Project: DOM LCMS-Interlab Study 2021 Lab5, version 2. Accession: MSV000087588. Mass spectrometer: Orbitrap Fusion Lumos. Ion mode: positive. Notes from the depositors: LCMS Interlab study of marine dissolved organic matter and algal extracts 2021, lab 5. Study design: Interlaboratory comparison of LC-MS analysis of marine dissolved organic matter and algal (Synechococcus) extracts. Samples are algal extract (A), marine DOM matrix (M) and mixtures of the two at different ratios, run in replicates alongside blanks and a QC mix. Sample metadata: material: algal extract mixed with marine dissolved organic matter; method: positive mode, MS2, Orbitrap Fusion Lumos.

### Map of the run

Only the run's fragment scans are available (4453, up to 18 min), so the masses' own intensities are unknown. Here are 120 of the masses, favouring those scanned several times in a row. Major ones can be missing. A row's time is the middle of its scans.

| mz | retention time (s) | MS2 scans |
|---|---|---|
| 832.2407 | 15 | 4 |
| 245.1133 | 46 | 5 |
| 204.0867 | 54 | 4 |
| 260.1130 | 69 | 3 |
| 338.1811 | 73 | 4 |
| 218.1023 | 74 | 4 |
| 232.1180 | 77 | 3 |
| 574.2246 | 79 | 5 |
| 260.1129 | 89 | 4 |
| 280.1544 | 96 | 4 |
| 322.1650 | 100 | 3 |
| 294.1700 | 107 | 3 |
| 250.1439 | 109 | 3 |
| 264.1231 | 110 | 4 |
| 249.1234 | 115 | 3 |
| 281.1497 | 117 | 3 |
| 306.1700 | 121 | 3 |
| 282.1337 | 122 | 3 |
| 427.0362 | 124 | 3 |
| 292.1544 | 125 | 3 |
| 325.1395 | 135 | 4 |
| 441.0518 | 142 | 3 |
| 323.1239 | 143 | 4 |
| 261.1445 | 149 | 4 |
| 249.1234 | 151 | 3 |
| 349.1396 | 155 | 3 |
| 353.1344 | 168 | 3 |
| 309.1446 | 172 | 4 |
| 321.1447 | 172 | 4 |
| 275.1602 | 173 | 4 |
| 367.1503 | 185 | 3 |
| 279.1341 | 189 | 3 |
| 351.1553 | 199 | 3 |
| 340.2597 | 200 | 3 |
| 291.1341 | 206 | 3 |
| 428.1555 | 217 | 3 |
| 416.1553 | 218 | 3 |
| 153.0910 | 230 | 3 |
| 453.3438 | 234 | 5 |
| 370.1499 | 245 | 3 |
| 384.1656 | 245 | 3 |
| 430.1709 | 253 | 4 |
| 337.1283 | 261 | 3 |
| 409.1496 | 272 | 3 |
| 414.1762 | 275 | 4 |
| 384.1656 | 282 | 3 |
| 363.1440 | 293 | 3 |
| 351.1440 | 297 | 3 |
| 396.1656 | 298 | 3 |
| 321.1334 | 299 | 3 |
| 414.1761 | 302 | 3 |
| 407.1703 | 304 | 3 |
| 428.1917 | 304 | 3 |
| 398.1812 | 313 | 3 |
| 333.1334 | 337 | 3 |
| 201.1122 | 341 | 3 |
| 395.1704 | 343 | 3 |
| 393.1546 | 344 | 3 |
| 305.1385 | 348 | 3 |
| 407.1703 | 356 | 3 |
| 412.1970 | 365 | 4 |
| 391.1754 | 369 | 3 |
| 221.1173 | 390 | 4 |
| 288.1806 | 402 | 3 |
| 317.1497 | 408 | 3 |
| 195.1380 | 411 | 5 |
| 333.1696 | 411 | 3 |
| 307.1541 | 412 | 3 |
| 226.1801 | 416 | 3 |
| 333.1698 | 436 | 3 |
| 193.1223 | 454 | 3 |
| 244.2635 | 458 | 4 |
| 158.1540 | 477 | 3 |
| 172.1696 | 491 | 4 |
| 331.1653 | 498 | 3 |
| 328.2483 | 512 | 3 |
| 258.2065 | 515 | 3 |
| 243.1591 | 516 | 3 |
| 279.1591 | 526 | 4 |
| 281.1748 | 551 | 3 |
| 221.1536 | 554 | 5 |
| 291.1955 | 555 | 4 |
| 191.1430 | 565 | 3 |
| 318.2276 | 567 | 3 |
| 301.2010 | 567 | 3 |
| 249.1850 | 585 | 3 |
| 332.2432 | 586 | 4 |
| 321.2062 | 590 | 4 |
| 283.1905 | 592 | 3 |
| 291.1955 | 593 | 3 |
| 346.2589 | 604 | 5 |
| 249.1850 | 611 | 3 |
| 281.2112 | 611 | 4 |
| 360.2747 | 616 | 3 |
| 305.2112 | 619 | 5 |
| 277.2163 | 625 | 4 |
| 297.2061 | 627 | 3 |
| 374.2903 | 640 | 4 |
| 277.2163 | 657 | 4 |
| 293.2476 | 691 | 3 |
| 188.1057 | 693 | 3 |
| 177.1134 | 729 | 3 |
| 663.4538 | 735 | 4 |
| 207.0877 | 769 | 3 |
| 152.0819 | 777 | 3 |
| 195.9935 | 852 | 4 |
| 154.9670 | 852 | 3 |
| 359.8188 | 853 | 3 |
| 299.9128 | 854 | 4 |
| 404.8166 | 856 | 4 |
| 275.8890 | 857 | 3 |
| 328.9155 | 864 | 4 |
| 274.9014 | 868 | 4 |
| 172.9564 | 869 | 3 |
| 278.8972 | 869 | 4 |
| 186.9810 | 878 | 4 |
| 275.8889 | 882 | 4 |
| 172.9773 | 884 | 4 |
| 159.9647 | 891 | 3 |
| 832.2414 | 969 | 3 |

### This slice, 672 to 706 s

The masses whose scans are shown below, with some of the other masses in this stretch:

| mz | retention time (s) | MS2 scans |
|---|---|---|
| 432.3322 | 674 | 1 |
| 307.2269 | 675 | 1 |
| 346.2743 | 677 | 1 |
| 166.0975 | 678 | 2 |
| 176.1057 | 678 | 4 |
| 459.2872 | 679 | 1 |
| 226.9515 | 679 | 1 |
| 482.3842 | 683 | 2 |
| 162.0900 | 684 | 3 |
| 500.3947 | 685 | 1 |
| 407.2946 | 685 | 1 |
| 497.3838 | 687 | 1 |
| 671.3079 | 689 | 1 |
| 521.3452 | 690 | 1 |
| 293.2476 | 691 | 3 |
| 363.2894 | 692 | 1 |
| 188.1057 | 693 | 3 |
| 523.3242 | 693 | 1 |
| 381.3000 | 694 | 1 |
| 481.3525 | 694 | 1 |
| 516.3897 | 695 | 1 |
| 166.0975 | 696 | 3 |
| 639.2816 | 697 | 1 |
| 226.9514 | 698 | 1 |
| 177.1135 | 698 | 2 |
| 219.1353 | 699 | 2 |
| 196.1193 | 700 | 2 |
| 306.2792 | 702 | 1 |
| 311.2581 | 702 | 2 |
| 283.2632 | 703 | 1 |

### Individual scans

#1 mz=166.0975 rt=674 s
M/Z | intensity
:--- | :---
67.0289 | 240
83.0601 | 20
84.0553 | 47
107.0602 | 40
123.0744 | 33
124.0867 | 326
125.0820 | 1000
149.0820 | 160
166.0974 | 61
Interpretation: Ion formula probably C8H12N3O+. The call may need more than this one scan. Much of the strong signal is not assigned to this ion.

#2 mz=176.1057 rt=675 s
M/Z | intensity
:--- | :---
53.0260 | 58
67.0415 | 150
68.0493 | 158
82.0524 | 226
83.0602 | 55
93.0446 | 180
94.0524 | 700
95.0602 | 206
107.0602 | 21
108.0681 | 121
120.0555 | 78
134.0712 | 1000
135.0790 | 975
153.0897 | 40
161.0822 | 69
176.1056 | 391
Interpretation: Low-mass fragments fit 161.0822 C8H9N4+, 134.0712 C7H8N3+, 120.0555 C6H6N3+, 68.0493 C4H6N+. Formula: undetermined. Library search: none.

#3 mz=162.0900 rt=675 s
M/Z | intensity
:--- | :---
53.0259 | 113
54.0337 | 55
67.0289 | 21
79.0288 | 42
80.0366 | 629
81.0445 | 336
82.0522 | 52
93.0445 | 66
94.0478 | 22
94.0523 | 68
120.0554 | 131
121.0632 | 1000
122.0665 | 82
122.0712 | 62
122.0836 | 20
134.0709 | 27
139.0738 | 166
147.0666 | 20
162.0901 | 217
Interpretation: Low-mass fragments fit 122.0712 C6H8N3+, 120.0554 C6H6N3+, 93.0445 C5H5N2+, 54.0337 C3H4N+. Formula: undetermined. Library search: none.

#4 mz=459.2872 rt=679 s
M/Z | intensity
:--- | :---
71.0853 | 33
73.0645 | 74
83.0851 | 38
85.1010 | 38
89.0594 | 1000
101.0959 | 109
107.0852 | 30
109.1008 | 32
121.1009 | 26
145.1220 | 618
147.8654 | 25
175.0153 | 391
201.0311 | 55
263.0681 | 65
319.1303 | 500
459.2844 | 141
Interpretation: Formula candidates: C24H44O6P+, score 0.81; C26H44KO4+, score 0.11. Top candidate: [M+H]+ of C24H43O6P. If C24H44O6P+: fragments: 319.1303 C14H24O6P+, 263.0681 C10H16O6P+, 201.0311 C8H10O4P+, 175.0153 C6H8O4P+, 145.1220 C8H17O2+, 101.0959 C6H13O+, 73.0645 C4H9O+. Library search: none.

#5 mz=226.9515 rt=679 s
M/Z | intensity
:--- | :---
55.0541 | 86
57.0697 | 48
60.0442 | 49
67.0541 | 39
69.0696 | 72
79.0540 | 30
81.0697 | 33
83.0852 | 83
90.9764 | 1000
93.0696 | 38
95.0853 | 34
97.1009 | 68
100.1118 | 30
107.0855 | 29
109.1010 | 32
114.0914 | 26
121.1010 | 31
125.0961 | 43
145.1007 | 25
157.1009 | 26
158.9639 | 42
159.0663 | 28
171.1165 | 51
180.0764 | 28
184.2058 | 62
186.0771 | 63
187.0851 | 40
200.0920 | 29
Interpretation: Reads as salt cluster ion. A better scan would help confirm this.

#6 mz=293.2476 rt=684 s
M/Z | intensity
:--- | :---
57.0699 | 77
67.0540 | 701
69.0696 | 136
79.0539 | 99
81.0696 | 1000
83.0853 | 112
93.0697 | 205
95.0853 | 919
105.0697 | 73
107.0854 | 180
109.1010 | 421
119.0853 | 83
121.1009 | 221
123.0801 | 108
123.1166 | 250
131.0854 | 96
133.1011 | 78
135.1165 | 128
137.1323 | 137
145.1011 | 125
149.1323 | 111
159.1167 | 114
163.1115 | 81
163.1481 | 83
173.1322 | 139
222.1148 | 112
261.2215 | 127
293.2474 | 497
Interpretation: Tentatively the lipid FA 18:3 methyl ester (C19H32O2, [M+H]+).
Peak formulas, by exact mass:
  57.0699 C4H9+
  67.0540 C5H7+
  69.0696 C5H9+
  79.0539 C6H7+
  81.0696 C6H9+
  83.0853 C6H11+
  93.0697 C7H9+
  95.0853 C7H11+
  105.0697 C8H9+
  107.0854 C8H11+
  109.1010 C8H13+
  119.0853 C9H11+
  121.1009 C9H13+
  123.0801 C8H11O+
  123.1166 C9H15+
  131.0854 C10H11+
  133.1011 C10H13+
  135.1165 C10H15+
  137.1323 C10H17+
  145.1011 C11H13+
  149.1323 C11H17+
  159.1167 C12H15+
  163.1115 C11H15O+
  163.1481 C12H19+
  261.2215 C18H29O+ (loss of CH4O)
  293.2474 C19H33O2+ (precursor)

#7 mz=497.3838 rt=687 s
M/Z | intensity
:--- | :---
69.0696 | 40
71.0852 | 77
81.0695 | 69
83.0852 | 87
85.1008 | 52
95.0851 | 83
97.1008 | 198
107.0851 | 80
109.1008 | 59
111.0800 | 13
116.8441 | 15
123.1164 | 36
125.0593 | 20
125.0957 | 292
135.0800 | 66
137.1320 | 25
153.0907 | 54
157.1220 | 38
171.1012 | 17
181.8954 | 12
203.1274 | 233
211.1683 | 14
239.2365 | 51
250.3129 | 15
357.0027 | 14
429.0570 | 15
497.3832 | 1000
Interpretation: Ion formula probably C29H53O6+.
Peak formulas, by exact mass:
  69.0696 C5H9+
  71.0852 C5H11+
  81.0695 C6H9+
  83.0852 C6H11+
  85.1008 C6H13+
  95.0851 C7H11+
  97.1008 C7H13+
  107.0851 C8H11+
  109.1008 C8H13+
  111.0800 C7H11O+
  123.1164 C9H15+
  125.0593 C7H9O2+
  125.0957 C8H13O+
  135.0800 C9H11O+
  137.1320 C10H17+
  153.0907 C9H13O2+
  157.1220 C9H17O2+
  171.1012 C9H15O3+
  203.1274 C10H19O4+
  211.1683 C13H23O2+
  239.2365 C16H31O+
  497.3832 C29H53O6+ (precursor)

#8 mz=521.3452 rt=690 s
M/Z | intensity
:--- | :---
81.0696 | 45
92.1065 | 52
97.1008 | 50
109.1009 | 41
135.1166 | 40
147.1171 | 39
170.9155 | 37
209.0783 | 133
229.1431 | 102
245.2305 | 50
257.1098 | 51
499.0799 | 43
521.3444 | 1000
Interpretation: Ion formula probably C28H50NaO7+.
Peak formulas, by exact mass:
  81.0696 C6H9+
  97.1008 C7H13+
  109.1009 C8H13+
  135.1166 C10H15+
  147.1171 C11H15+
  209.0783 C9H14NaO4+
  229.1431 C12H21O4+
  521.3444 C28H50NaO7+ (precursor)

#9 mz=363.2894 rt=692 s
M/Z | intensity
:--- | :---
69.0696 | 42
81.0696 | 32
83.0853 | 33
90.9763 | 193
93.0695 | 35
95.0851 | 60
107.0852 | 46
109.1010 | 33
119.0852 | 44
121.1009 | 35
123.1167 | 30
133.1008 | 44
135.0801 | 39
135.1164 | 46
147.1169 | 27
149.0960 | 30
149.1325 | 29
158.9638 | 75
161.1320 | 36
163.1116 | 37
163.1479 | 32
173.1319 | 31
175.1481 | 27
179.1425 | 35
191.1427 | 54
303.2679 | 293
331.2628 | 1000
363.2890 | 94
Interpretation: Ion C23H39O3+, likely [M+H]+ of C23H38O3; structure open.
Peak formulas, by exact mass:
  69.0696 C5H9+
  95.0851 C7H11+
  107.0852 C8H11+
  119.0852 C9H11+
  133.1008 C10H13+
  135.1164 C10H15+
  191.1427 C13H19O+
  303.2679 C21H35O+ (loss of C2H4O2)
  331.2628 C22H35O2+ (loss of CH4O)
  363.2890 C23H39O3+ (precursor)

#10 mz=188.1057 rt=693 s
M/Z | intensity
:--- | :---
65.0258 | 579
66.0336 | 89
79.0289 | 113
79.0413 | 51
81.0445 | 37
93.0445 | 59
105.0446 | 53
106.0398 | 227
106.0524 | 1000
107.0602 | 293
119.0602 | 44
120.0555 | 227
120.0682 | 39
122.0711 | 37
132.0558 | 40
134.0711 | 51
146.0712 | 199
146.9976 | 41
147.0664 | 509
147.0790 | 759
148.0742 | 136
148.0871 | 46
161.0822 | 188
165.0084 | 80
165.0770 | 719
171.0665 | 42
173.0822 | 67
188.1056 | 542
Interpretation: Low-mass fragments fit 173.0822 C9H9N4+, 161.0822 C8H9N4+, 147.0664 C7H7N4+, 146.0712 C8H8N3+, 134.0711 C7H8N3+, 120.0555 C6H6N3+, 66.0336 C4H4N+. Formula: undetermined. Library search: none.

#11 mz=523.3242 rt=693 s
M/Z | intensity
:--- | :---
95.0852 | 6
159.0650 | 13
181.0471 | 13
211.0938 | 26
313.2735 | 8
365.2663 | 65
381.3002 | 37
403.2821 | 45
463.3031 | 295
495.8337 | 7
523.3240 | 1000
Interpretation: Ion C27H48NaO8+, likely [M+Na]+ of C27H48O8; structure open.
Peak formulas, by exact mass:
  159.0650 C7H11O4+
  181.0471 C7H10NaO4+
  211.0938 C9H16NaO4+
  365.2663 C20H38NaO4+
  381.3002 C23H41O4+
  403.2821 C23H40NaO4+
  463.3031 C25H44NaO6+ (loss of C2H4O2)
  523.3240 C27H48NaO8+ (precursor)

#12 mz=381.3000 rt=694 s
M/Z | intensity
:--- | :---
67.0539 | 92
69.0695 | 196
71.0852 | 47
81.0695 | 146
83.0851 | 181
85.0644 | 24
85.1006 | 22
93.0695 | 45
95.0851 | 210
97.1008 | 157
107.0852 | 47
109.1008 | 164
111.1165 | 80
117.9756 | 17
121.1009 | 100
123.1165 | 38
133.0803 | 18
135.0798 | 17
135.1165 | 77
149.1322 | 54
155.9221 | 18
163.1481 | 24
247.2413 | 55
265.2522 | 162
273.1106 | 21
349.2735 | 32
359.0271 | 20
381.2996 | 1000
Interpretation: Ion formula C23H41O4+; adduct and structure open.
Peak formulas, by exact mass:
  67.0539 C5H7+
  69.0695 C5H9+
  71.0852 C5H11+
  81.0695 C6H9+
  83.0851 C6H11+
  85.0644 C5H9O+
  85.1006 C6H13+
  93.0695 C7H9+
  95.0851 C7H11+
  97.1008 C7H13+
  107.0852 C8H11+
  109.1008 C8H13+
  111.1165 C8H15+
  121.1009 C9H13+
  123.1165 C9H15+
  135.0798 C9H11O+
  135.1165 C10H15+
  149.1322 C11H17+
  163.1481 C12H19+
  247.2413 C18H31+
  265.2522 C18H33O+
  349.2735 C22H37O3+ (loss of CH4O)
  381.2996 C23H41O4+ (precursor)

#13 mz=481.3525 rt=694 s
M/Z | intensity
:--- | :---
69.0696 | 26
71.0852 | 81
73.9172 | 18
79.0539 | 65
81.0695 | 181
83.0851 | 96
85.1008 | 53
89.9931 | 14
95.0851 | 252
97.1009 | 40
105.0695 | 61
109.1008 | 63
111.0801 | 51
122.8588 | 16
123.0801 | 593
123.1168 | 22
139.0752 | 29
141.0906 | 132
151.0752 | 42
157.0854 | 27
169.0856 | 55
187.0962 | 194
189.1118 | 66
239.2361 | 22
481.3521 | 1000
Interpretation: Ion formula probably C28H49O6+.
Peak formulas, by exact mass:
  69.0696 C5H9+
  71.0852 C5H11+
  79.0539 C6H7+
  81.0695 C6H9+
  83.0851 C6H11+
  85.1008 C6H13+
  95.0851 C7H11+
  97.1009 C7H13+
  105.0695 C8H9+
  109.1008 C8H13+
  111.0801 C7H11O+
  123.0801 C8H11O+
  139.0752 C8H11O2+
  141.0906 C8H13O2+
  151.0752 C9H11O2+
  157.0854 C8H13O3+
  169.0856 C9H13O3+
  187.0962 C9H15O4+
  189.1118 C9H17O4+
  481.3521 C28H49O6+ (precursor)

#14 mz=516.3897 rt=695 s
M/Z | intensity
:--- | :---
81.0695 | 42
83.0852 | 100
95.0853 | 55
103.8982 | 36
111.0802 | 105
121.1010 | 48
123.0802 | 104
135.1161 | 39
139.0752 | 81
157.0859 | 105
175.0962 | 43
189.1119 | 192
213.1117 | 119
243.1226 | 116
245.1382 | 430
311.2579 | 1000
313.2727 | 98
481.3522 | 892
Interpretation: Ion formula C28H54NO7+; adduct and structure open.
Peak formulas, by exact mass:
  81.0695 C6H9+
  83.0852 C6H11+
  95.0853 C7H11+
  111.0802 C7H11O+
  121.1010 C9H13+
  123.0802 C8H11O+
  139.0752 C8H11O2+
  157.0859 C8H13O3+
  175.0962 C8H15O4+
  189.1119 C9H17O4+
  213.1117 C11H17O4+
  243.1226 C12H19O5+
  245.1382 C12H21O5+
  311.2579 C19H35O3+
  313.2727 C19H37O3+
  481.3522 C28H49O6+ (loss of H2O + NH3)

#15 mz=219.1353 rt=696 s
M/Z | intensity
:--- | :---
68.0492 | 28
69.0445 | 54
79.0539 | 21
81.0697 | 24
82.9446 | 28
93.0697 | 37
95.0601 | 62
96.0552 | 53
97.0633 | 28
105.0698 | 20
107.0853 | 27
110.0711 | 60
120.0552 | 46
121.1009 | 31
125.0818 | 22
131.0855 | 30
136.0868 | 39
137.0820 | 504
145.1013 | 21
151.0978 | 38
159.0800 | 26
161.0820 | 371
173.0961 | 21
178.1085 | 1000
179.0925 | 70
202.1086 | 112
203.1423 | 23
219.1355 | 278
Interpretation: Ion formula C10H15N6+; adduct and structure open.
Peak formulas, by exact mass:
  69.0445 C3H5N2+
  95.0601 C5H7N2+
  96.0552 C4H6N3+
  110.0711 C5H8N3+
  120.0552 C6H6N3+ (loss of C4H9N3)
  137.0820 C6H9N4+ (loss of C4H6N2)
  161.0820 C8H9N4+ (loss of C2H6N2)
  178.1085 C8H12N5+ (loss of C2H3N)
  202.1086 C10H12N5+ (loss of NH3)
  219.1355 C10H15N6+ (precursor)

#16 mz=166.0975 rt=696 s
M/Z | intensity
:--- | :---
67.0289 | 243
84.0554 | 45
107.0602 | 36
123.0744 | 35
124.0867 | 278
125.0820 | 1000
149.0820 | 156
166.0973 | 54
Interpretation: Ion formula probably C8H12N3O+. The call may need more than this one scan. Much of the strong signal is not assigned to this ion.

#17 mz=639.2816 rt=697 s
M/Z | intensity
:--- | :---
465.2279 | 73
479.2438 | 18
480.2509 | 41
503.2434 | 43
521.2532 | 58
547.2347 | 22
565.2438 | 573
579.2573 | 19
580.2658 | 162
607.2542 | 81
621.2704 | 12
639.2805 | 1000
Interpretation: Ion formula probably C36H39N4O7+.
Peak formulas, by exact mass:
  465.2279 C29H29N4O2+
  565.2438 C33H33N4O5+ (loss of C3H6O2)
  580.2658 C34H36N4O5+•
  607.2542 C35H35N4O6+ (loss of CH4O)
  639.2805 C36H39N4O7+ (precursor)

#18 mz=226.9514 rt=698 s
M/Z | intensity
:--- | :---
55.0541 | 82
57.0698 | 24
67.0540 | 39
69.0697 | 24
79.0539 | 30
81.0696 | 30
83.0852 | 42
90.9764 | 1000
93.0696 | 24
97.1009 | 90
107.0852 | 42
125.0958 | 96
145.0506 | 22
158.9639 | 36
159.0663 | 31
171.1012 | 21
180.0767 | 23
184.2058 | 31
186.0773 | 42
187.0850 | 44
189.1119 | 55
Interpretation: Formula: undetermined. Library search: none.

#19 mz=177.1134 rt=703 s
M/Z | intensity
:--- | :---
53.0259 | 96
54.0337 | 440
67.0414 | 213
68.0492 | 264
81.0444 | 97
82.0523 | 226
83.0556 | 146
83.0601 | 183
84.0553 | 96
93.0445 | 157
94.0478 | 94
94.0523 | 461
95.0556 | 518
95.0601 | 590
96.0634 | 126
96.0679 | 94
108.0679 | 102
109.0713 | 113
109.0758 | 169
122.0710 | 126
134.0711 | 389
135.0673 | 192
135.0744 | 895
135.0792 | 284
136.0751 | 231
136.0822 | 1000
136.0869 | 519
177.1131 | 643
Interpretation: Ion formula probably C9H13N4+.
Peak formulas, by exact mass:
  54.0337 C3H4N+
  68.0492 C4H6N+
  81.0444 C4H5N2+ (loss of C5H8N2)
  83.0601 C4H7N2+ (loss of C5H6N2)
  84.0553 C3H6N3+ (loss of C6H7N)
  93.0445 C5H5N2+ (loss of C4H8N2)
  94.0523 C5H6N2+•
  95.0601 C5H7N2+ (loss of C4H6N2)
  108.0679 C6H8N2+•
  109.0758 C6H9N2+ (loss of C3H4N2)
  122.0710 C6H8N3+ (loss of C3H5N)
  134.0711 C7H8N3+ (loss of C2H5N)
  135.0673 C6H7N4+ (loss of C3H6)
  135.0792 C7H9N3+•
  136.0869 C7H10N3+ (loss of C2H3N)
  177.1131 C9H13N4+ (precursor)

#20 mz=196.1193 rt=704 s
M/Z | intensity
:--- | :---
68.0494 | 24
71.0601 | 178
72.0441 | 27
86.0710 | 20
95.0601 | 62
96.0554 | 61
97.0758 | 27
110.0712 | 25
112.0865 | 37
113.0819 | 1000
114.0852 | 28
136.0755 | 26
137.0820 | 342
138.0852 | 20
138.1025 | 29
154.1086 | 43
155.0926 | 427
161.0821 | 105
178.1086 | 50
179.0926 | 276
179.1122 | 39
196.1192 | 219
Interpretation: Ion formula C8H14N5O+; adduct and structure open.
Peak formulas, by exact mass:
  71.0601 C3H7N2+
  95.0601 C5H7N2+
  96.0554 C4H6N3+
  113.0819 C4H9N4+ (loss of C4H5NO)
  137.0820 C6H9N4+ (loss of C2H5NO)
  154.1086 C6H12N5+ (loss of C2H2O)
  155.0926 C6H11N4O+ (loss of C2H3N)
  161.0821 C8H9N4+ (loss of H2O + NH3)
  178.1086 C8H12N5+ (loss of H2O)
  179.0926 C8H11N4O+ (loss of NH3)
  196.1192 C8H14N5O+ (precursor)

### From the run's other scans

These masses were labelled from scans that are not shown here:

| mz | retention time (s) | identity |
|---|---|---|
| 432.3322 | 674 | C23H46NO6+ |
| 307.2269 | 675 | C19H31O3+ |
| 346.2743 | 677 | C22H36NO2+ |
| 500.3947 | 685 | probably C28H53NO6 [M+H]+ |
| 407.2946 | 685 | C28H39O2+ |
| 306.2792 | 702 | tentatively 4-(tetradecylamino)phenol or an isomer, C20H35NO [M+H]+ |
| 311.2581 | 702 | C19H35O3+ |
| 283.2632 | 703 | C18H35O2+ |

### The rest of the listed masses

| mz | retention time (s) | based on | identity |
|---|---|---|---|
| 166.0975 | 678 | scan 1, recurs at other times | tentatively C8H12N3O+ (the spectrum may be mixed) (perhaps background, or a peak's tail) |
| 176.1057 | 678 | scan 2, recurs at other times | unknown (perhaps background, or a peak's tail) |
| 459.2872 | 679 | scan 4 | unknown |
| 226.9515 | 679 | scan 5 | probably a salt cluster ion |
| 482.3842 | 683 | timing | probably [M+H-H2O]+ of the molecule that gives 500.3947 (C28H53NO6) |
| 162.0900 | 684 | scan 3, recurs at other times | unknown (perhaps background, or a peak's tail) |
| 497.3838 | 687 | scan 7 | tentatively C29H53O6+ |
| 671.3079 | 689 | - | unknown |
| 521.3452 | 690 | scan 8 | tentatively C28H50NaO7+ |
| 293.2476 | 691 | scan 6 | tentatively FA 18:3 methyl ester, C19H32O2 [M+H]+ |
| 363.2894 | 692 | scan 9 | probably C23H38O3 [M+H]+ |
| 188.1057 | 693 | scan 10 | unknown |
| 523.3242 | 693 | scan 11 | probably C27H48O8 [M+Na]+ |
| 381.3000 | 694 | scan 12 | C23H41O4+ |
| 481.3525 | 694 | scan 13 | tentatively C28H49O6+ |
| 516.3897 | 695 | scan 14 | C28H54NO7+ |
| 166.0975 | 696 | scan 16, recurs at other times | tentatively C8H12N3O+ (the spectrum may be mixed) (perhaps background, or a peak's tail) |
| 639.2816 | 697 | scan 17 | tentatively C36H39N4O7+ |
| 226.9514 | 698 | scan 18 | unknown |
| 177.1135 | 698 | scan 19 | tentatively C9H13N4+ |
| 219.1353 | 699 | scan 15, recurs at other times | C10H15N6+ (perhaps background, or a peak's tail) |
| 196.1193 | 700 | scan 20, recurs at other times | C8H14N5O+ (perhaps background, or a peak's tail) |

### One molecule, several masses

- At 685 s, 2 masses probably come from one molecule, C28H53NO6: 500.3947 [M+H]+ and 482.3842 [M+H-H2O]+.